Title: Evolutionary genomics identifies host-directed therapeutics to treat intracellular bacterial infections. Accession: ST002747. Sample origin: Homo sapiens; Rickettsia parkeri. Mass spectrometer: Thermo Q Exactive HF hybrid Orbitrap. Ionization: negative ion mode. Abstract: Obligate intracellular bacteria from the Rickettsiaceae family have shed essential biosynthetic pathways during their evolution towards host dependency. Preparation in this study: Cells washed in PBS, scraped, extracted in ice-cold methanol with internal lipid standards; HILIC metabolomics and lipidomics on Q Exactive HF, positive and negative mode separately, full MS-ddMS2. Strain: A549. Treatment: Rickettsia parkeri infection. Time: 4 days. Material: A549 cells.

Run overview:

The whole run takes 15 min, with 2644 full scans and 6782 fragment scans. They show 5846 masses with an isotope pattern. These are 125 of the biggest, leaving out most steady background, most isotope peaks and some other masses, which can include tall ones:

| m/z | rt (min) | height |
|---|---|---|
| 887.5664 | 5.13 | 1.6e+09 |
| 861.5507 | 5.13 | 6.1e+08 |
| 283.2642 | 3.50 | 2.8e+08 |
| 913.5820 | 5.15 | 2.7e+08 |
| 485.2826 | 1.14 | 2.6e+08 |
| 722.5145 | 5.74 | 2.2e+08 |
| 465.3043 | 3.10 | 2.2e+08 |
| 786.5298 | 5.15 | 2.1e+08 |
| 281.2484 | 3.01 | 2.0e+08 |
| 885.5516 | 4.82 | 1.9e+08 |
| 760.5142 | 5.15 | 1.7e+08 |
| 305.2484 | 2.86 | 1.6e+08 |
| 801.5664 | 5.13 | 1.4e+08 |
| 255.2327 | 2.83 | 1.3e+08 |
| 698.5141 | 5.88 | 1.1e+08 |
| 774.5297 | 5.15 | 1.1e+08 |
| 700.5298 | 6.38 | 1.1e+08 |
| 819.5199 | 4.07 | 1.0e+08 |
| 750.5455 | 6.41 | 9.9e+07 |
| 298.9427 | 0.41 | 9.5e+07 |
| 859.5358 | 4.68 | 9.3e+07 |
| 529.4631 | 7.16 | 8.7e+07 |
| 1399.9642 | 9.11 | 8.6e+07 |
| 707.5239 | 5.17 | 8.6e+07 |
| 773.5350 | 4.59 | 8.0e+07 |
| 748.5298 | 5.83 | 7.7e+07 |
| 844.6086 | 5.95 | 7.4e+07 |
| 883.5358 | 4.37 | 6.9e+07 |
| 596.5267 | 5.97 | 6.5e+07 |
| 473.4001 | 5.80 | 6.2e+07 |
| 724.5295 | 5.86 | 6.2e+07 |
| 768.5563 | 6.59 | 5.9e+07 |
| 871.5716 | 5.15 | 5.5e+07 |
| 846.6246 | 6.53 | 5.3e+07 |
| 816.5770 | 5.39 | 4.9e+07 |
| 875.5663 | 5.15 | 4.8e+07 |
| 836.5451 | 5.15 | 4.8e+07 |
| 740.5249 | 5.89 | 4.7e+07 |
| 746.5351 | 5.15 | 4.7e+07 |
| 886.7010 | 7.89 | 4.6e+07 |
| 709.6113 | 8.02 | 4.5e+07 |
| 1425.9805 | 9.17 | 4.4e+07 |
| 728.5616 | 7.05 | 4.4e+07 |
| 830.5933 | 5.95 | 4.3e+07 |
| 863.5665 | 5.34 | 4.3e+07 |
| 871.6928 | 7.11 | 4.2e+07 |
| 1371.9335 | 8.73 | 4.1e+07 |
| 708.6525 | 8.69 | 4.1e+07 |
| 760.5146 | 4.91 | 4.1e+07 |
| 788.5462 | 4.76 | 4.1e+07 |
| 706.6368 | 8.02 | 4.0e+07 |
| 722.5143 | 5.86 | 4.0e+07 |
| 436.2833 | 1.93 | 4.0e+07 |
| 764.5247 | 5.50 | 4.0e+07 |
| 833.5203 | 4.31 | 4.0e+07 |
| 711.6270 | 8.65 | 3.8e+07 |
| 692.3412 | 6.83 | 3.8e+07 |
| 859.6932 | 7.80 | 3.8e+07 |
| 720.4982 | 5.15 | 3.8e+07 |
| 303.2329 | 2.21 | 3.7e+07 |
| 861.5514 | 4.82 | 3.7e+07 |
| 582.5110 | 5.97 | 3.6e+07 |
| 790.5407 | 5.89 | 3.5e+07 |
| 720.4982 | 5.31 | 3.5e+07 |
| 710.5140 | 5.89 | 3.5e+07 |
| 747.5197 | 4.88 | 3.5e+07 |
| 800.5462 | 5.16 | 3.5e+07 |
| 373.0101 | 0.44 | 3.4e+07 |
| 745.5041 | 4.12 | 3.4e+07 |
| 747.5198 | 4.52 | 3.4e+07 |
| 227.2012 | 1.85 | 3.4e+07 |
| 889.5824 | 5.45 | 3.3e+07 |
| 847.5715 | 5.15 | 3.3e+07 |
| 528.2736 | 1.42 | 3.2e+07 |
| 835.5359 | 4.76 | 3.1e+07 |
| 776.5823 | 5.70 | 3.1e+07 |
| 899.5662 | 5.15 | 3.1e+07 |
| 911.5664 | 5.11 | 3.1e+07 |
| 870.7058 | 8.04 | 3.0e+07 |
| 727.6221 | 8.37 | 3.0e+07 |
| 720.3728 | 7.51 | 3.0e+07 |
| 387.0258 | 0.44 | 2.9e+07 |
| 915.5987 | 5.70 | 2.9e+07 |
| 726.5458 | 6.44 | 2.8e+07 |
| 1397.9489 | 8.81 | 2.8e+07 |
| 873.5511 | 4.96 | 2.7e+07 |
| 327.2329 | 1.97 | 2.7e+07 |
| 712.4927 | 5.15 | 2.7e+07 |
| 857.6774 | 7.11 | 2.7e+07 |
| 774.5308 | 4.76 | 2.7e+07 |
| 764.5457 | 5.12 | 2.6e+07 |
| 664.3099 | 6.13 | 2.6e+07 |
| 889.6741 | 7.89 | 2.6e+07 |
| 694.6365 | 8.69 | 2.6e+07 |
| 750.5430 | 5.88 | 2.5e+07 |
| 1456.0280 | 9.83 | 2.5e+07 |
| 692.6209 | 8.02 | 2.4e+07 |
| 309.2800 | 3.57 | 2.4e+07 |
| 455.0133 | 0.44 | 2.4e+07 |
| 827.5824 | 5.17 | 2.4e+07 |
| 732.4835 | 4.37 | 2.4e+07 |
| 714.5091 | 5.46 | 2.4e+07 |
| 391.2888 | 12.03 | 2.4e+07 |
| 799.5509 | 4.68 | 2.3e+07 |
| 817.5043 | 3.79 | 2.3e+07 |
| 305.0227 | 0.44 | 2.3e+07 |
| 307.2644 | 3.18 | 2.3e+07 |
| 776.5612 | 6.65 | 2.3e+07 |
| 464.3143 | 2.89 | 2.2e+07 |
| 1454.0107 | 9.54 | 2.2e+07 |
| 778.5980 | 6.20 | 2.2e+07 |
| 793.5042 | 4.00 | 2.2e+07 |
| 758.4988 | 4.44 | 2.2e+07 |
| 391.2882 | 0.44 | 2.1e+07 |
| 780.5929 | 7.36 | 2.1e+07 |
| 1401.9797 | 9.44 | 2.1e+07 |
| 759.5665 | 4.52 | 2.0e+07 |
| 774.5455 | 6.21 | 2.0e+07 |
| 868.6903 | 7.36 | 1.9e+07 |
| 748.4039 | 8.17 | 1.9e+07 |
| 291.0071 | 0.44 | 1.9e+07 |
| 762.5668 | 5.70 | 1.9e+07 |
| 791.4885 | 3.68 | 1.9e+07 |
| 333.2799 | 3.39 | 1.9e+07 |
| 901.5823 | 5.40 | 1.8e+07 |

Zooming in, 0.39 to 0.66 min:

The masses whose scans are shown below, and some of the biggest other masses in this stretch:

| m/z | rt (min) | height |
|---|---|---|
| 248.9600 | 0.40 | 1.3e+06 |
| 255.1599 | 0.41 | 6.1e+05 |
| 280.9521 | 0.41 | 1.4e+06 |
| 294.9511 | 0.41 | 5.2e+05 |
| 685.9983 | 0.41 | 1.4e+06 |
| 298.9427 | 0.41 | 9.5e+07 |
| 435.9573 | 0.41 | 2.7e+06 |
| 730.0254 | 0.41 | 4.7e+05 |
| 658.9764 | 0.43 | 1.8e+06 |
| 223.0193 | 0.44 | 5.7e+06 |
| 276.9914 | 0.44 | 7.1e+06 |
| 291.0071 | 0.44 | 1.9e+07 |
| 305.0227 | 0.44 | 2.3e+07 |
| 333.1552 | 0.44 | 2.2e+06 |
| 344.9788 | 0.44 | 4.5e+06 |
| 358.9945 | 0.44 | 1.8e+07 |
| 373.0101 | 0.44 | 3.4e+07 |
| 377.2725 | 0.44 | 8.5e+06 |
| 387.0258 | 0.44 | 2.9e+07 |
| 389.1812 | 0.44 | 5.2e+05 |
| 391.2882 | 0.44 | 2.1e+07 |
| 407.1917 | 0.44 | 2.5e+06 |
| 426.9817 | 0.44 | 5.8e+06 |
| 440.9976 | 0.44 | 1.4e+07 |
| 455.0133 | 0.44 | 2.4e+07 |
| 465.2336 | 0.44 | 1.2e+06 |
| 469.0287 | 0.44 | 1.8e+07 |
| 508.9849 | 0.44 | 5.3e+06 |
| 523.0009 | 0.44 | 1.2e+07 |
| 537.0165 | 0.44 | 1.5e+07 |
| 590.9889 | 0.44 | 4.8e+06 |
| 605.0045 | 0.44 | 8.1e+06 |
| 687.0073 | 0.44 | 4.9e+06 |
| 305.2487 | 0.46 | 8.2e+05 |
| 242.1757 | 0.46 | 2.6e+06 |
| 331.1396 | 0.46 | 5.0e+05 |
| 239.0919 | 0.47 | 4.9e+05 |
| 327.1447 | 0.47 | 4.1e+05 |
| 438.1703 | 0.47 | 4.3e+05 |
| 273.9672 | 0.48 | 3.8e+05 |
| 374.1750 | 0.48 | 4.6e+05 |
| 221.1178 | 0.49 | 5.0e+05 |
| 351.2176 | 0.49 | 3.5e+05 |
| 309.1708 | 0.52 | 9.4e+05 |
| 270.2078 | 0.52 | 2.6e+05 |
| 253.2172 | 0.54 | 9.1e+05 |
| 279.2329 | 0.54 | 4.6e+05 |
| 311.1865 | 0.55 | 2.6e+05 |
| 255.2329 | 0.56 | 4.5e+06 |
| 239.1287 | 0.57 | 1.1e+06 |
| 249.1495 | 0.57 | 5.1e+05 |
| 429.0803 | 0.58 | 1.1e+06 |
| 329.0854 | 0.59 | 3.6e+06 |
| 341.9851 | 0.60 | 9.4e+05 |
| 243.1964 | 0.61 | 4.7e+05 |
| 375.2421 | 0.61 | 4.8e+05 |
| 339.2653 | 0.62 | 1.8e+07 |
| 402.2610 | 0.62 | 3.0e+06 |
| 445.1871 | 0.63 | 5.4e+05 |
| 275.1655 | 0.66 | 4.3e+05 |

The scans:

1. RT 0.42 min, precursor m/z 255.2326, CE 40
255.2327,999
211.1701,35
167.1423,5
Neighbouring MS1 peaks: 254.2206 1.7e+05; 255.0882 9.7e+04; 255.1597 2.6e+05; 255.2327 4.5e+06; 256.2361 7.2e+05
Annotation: C16H31O2-; most likely C16H32O2 as [M-H]-. No structure assigned. This scan alone may not settle the call. Estimated probability 0.79.
Peaks:
  211.1701: C13H23O2- loss of C3H8
  255.2327: C16H31O2- precursor

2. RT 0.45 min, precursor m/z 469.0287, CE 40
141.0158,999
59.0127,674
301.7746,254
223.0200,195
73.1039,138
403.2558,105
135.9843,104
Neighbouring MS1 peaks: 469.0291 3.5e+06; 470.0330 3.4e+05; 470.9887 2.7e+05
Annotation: Reads as salt cluster ion (C12H18O12Na5-). Estimated probability 0.92.

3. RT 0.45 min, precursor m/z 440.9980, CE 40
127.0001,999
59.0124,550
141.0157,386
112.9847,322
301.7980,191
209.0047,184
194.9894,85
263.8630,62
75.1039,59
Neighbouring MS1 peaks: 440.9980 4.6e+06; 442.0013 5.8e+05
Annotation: Reads as salt cluster ion (C10H12O10F3Na4-). Estimated probability 0.86.

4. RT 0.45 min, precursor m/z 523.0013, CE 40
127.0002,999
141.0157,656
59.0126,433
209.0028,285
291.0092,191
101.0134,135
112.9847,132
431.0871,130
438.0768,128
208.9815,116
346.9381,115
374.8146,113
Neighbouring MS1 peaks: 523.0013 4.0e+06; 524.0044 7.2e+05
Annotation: Reads as salt cluster ion (C12H15O12F3Na5-). This scan alone may not settle the call. Estimated probability 0.79.

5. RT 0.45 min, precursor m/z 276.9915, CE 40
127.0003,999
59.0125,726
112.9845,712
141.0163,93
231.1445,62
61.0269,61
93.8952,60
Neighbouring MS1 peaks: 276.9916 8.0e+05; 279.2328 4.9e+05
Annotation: Reads as magnesium adduct ion (MgC15H6O2Cl-). Estimated probability 0.59.

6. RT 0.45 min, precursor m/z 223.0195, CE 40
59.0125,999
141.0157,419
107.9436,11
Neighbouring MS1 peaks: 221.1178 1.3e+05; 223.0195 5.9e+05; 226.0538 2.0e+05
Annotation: Reads as salt cluster ion (C6H9O6Na2-). Estimated probability 0.97.

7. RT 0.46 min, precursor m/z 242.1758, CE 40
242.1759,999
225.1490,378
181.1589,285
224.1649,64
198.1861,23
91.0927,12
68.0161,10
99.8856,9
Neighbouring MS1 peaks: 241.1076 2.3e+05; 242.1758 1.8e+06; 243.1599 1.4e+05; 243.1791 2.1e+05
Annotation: C13H24NO3-; most likely C13H25NO3 as [M-H]-. No structure assigned. Estimated probability 1.00. Likely class: Fatty Acyls.
Structure candidates for C13H25NO3 [M-H]-, most likely first:
  13-amino-13-oxotridecanoic acid, NC(=O)CCCCCCCCCCCC(=O)O (in silico) 17%
  none of these 83%
Peaks:
  181.1589: C12H21O- loss of CH3NO2
  198.1861: C12H24NO- loss of CO2
  224.1649: C13H22NO2- loss of H2O
  225.1490: C13H21O3- loss of NH3
  242.1759: C13H24NO3- precursor

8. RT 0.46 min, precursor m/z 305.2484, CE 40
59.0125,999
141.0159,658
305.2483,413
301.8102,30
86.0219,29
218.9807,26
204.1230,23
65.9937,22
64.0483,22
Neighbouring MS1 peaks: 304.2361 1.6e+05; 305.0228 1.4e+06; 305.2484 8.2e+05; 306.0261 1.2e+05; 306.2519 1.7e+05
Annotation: Tentative composition C20H33O2-. This scan alone may not settle the call. The spectrum may be mixed.

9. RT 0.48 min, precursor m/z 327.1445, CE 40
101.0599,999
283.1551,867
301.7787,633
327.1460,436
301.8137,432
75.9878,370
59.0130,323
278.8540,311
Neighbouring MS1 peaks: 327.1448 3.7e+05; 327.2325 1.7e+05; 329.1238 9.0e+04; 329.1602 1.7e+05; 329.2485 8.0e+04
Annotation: Tentative composition C16H23O7-. This scan alone may not settle the call. Estimated probability 0.81.
Peaks:
  59.0130: C2H3O2-
  101.0599: C5H9O2-
  283.1551: C15H23O5- loss of CO2
  327.1460: C16H23O7- precursor

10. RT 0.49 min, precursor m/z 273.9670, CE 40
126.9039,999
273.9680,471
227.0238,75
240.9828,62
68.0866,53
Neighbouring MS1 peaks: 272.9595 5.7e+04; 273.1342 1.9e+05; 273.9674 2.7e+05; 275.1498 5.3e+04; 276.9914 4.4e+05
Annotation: Likely inorganic or metal-containing ion. Estimated probability 0.65.

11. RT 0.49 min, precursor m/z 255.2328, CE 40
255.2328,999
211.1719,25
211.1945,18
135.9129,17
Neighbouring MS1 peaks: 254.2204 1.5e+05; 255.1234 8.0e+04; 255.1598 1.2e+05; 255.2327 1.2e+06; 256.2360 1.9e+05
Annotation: Composition C16H31O2-; not identified further. This scan alone may not settle the call.

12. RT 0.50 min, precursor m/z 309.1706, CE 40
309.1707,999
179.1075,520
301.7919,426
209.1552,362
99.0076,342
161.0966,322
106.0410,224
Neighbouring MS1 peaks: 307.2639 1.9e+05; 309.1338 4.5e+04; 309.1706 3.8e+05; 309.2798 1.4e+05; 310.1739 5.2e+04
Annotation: Composition C17H25O5-; not identified further. This scan alone may not settle the call. Estimated probability 0.91.
Peaks:
  161.0966: C11H13O-
  179.1075: C11H15O2-
  209.1552: C13H21O2-
  309.1707: C17H25O5- precursor

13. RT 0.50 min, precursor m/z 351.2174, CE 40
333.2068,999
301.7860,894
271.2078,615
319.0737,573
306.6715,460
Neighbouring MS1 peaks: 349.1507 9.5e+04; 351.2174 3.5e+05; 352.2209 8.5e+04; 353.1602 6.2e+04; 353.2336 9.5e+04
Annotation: Composition C20H31O5-; not identified further. This scan alone may not settle the call. Some main peaks are unassigned, so the spectrum may be mixed.

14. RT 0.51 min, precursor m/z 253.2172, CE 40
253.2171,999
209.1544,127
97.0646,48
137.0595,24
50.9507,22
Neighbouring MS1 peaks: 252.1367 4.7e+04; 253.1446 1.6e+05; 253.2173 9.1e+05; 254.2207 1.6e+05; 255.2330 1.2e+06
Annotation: A weak lead: FA 16:1, C16H30O2, [M-H]-. This scan alone may not settle the call. Estimated probability 0.67.
Peaks:
  209.1544: C13H21O2- loss of C3H8
  253.2171: C16H29O2- precursor

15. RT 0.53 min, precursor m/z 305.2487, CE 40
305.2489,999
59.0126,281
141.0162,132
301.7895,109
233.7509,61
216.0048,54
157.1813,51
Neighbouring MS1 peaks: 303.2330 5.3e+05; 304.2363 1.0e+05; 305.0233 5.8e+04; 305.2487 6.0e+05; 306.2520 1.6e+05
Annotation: Tentative composition C20H33O2-.

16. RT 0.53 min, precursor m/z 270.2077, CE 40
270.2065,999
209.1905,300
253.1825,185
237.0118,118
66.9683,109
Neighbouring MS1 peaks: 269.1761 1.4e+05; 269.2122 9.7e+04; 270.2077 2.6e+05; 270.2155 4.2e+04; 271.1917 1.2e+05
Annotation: Composition C15H28NO3-; not identified further.

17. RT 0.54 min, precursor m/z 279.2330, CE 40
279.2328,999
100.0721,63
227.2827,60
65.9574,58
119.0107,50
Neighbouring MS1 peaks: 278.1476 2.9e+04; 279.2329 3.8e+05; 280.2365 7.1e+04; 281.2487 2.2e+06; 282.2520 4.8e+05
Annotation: Tentative composition C18H31O2-.

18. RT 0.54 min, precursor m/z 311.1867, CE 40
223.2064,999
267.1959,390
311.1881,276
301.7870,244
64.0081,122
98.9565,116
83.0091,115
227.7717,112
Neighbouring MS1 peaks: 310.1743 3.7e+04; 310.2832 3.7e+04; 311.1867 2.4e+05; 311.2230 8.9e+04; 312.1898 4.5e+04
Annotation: Tentative composition C17H27O5-. This scan alone may not settle the call. Estimated probability 0.70.
Structure candidates for C17H28O5 [M-H]-, most likely first:
  COC(C)(C)CCCC(C)CC=C(C(=O)O)C(C)=CC(=O)O 22%
  11-(2-hydroxy-3,4-dimethyl-5-oxofuran-2-yl)undecanoic acid, CC1=C(C)C(O)(CCCCCCCCCCC(=O)O)OC1=O 3%
  none of these 75%
Peaks:
  223.2064: C15H27O- loss of C2O4
  267.1959: C16H27O3- loss of CO2
  311.1881: C17H27O5- precursor

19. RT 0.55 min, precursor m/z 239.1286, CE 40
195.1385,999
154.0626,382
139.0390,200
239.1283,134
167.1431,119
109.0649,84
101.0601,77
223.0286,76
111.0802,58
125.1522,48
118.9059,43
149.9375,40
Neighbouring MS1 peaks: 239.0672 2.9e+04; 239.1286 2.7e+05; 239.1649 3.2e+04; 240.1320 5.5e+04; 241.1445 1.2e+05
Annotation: C13H19O4-; most likely C13H20O4 as [M-H]-. No structure assigned. This scan alone may not settle the call. Estimated probability 0.92.
Structure candidates for C13H20O4 [M-H]-, most likely first:
  CC(C)CC(=O)C1=C(O)C(CC(C)C)OC1=O 7%
  2-heptyl-4-methylidene-5-oxooxolane-3-carboxylic acid, C=C1C(=O)OC(CCCCCCC)C1C(=O)O 3%
  none of these 90%
Peaks:
  101.0601: C5H9O2-
  109.0649: C7H9O-
  139.0390: C7H7O3-
  154.0626: C8H10O3-•
  167.1431: C11H19O- loss of C2O3
  195.1385: C12H19O2- loss of CO2
  239.1283: C13H19O4- precursor

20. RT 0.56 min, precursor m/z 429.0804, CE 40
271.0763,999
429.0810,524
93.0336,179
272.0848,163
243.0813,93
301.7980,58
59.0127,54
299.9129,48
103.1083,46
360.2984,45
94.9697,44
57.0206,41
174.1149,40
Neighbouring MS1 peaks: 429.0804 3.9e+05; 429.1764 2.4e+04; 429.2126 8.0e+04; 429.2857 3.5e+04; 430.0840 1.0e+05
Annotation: Candidate ion formulas, none certain: C20H18ClN4O3S-, score 0.14.

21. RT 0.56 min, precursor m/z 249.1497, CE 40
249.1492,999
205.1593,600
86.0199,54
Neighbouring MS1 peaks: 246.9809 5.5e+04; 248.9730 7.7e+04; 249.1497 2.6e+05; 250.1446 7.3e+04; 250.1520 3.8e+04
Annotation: Composition C15H21O3-; not identified further. This scan alone may not settle the call. Estimated probability 0.96.
Peaks:
  205.1593: C14H21O- loss of CO2
  249.1492: C15H21O3- precursor

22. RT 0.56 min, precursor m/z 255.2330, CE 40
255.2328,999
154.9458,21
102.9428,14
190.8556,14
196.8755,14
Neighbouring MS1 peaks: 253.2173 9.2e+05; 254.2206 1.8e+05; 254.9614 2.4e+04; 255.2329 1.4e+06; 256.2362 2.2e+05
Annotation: Tentative composition C16H31O2-.

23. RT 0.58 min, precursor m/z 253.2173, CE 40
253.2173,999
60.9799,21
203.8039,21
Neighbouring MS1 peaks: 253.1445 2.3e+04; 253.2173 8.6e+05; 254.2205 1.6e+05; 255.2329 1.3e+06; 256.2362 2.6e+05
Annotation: Tentative composition C16H29O2-. This scan alone may not settle the call.

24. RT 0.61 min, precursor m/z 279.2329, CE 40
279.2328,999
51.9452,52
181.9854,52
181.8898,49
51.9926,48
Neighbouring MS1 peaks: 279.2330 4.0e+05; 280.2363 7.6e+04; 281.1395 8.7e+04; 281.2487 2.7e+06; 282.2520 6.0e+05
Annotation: Tentative composition C18H31O2-.

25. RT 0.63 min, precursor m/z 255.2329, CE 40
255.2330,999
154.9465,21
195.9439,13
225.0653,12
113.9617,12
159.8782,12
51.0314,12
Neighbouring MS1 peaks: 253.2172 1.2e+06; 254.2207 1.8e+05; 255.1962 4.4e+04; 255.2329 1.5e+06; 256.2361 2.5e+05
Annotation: Tentative composition C16H31O2-. This scan alone may not settle the call.

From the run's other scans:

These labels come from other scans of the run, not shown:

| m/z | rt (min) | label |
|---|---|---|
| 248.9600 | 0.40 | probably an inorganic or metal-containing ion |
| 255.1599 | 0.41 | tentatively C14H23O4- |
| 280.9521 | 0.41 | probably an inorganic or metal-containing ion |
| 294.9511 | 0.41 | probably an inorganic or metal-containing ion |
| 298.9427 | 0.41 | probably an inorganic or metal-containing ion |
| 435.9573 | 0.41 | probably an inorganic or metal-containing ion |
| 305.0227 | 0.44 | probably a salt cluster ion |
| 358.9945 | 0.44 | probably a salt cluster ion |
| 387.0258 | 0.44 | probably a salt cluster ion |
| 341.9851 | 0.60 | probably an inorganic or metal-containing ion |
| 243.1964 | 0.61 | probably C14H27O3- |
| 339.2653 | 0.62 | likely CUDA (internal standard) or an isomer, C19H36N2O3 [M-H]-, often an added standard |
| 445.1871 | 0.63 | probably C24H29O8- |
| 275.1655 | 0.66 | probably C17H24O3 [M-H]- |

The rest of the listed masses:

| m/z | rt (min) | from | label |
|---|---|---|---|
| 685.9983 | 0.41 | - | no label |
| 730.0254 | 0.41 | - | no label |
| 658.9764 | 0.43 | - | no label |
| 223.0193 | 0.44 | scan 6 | probably a salt cluster ion |
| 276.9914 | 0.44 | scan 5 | probably a magnesium adduct ion |
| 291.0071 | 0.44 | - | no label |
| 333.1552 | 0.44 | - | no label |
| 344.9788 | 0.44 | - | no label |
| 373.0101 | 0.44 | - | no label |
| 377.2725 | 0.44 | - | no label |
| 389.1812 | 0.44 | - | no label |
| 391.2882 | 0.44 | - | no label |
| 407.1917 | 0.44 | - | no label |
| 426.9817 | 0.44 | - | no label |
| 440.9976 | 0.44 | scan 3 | probably a salt cluster ion |
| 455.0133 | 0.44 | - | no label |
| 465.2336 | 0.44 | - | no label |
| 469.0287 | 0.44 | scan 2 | probably a salt cluster ion |
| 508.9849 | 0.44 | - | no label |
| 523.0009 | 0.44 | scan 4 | probably a salt cluster ion |
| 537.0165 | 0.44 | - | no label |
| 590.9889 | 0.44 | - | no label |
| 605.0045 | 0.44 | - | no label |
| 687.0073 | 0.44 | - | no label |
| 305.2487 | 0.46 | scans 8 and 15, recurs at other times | tentatively C20H33O2- (the spectrum may be mixed) (perhaps background, or a peak's tail) |
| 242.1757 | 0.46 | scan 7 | probably C13H25NO3 [M-H]- |
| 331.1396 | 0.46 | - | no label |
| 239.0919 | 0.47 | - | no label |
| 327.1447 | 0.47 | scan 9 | tentatively C16H23O7- |
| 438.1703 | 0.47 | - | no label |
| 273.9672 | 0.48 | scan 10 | probably an inorganic or metal-containing ion |
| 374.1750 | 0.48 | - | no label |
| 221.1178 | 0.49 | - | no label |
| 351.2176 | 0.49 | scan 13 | probably C20H31O5- (the spectrum may be mixed) |
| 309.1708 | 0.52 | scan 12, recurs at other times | probably C17H25O5- (perhaps background, or a peak's tail) |
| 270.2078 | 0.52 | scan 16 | probably C15H28NO3- |
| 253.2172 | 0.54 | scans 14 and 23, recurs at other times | tentatively FA 16:1, C16H30O2 [M-H]- (perhaps background, or a peak's tail) |
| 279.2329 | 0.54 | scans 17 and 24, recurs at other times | tentatively C18H31O2- (perhaps background, or a peak's tail) |
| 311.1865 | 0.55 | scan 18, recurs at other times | tentatively C17H27O5- (perhaps background, or a peak's tail) |
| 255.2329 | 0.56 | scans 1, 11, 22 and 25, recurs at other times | probably C16H32O2 [M-H]- (perhaps background, or a peak's tail) |
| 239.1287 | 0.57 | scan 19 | probably C13H20O4 [M-H]- |
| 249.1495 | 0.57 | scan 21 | probably C15H21O3- |
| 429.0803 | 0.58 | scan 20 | no label |
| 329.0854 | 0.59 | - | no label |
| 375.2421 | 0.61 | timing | probably [M+Cl]- of the molecule that gives 339.2653 (likely CUDA (internal standard) or an isomer), often an added standard |
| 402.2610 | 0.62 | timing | probably [M+NO3]- of the molecule that gives 339.2653 (likely CUDA (internal standard) or an isomer), often an added standard |

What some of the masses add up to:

- At 0.62 min, 3 masses probably come from one molecule, likely CUDA (internal standard) or an isomer (C19H36N2O3), often an added standard: 339.2653 [M-H]-, 375.2421 [M+Cl]- and 402.2610 [M+NO3]-.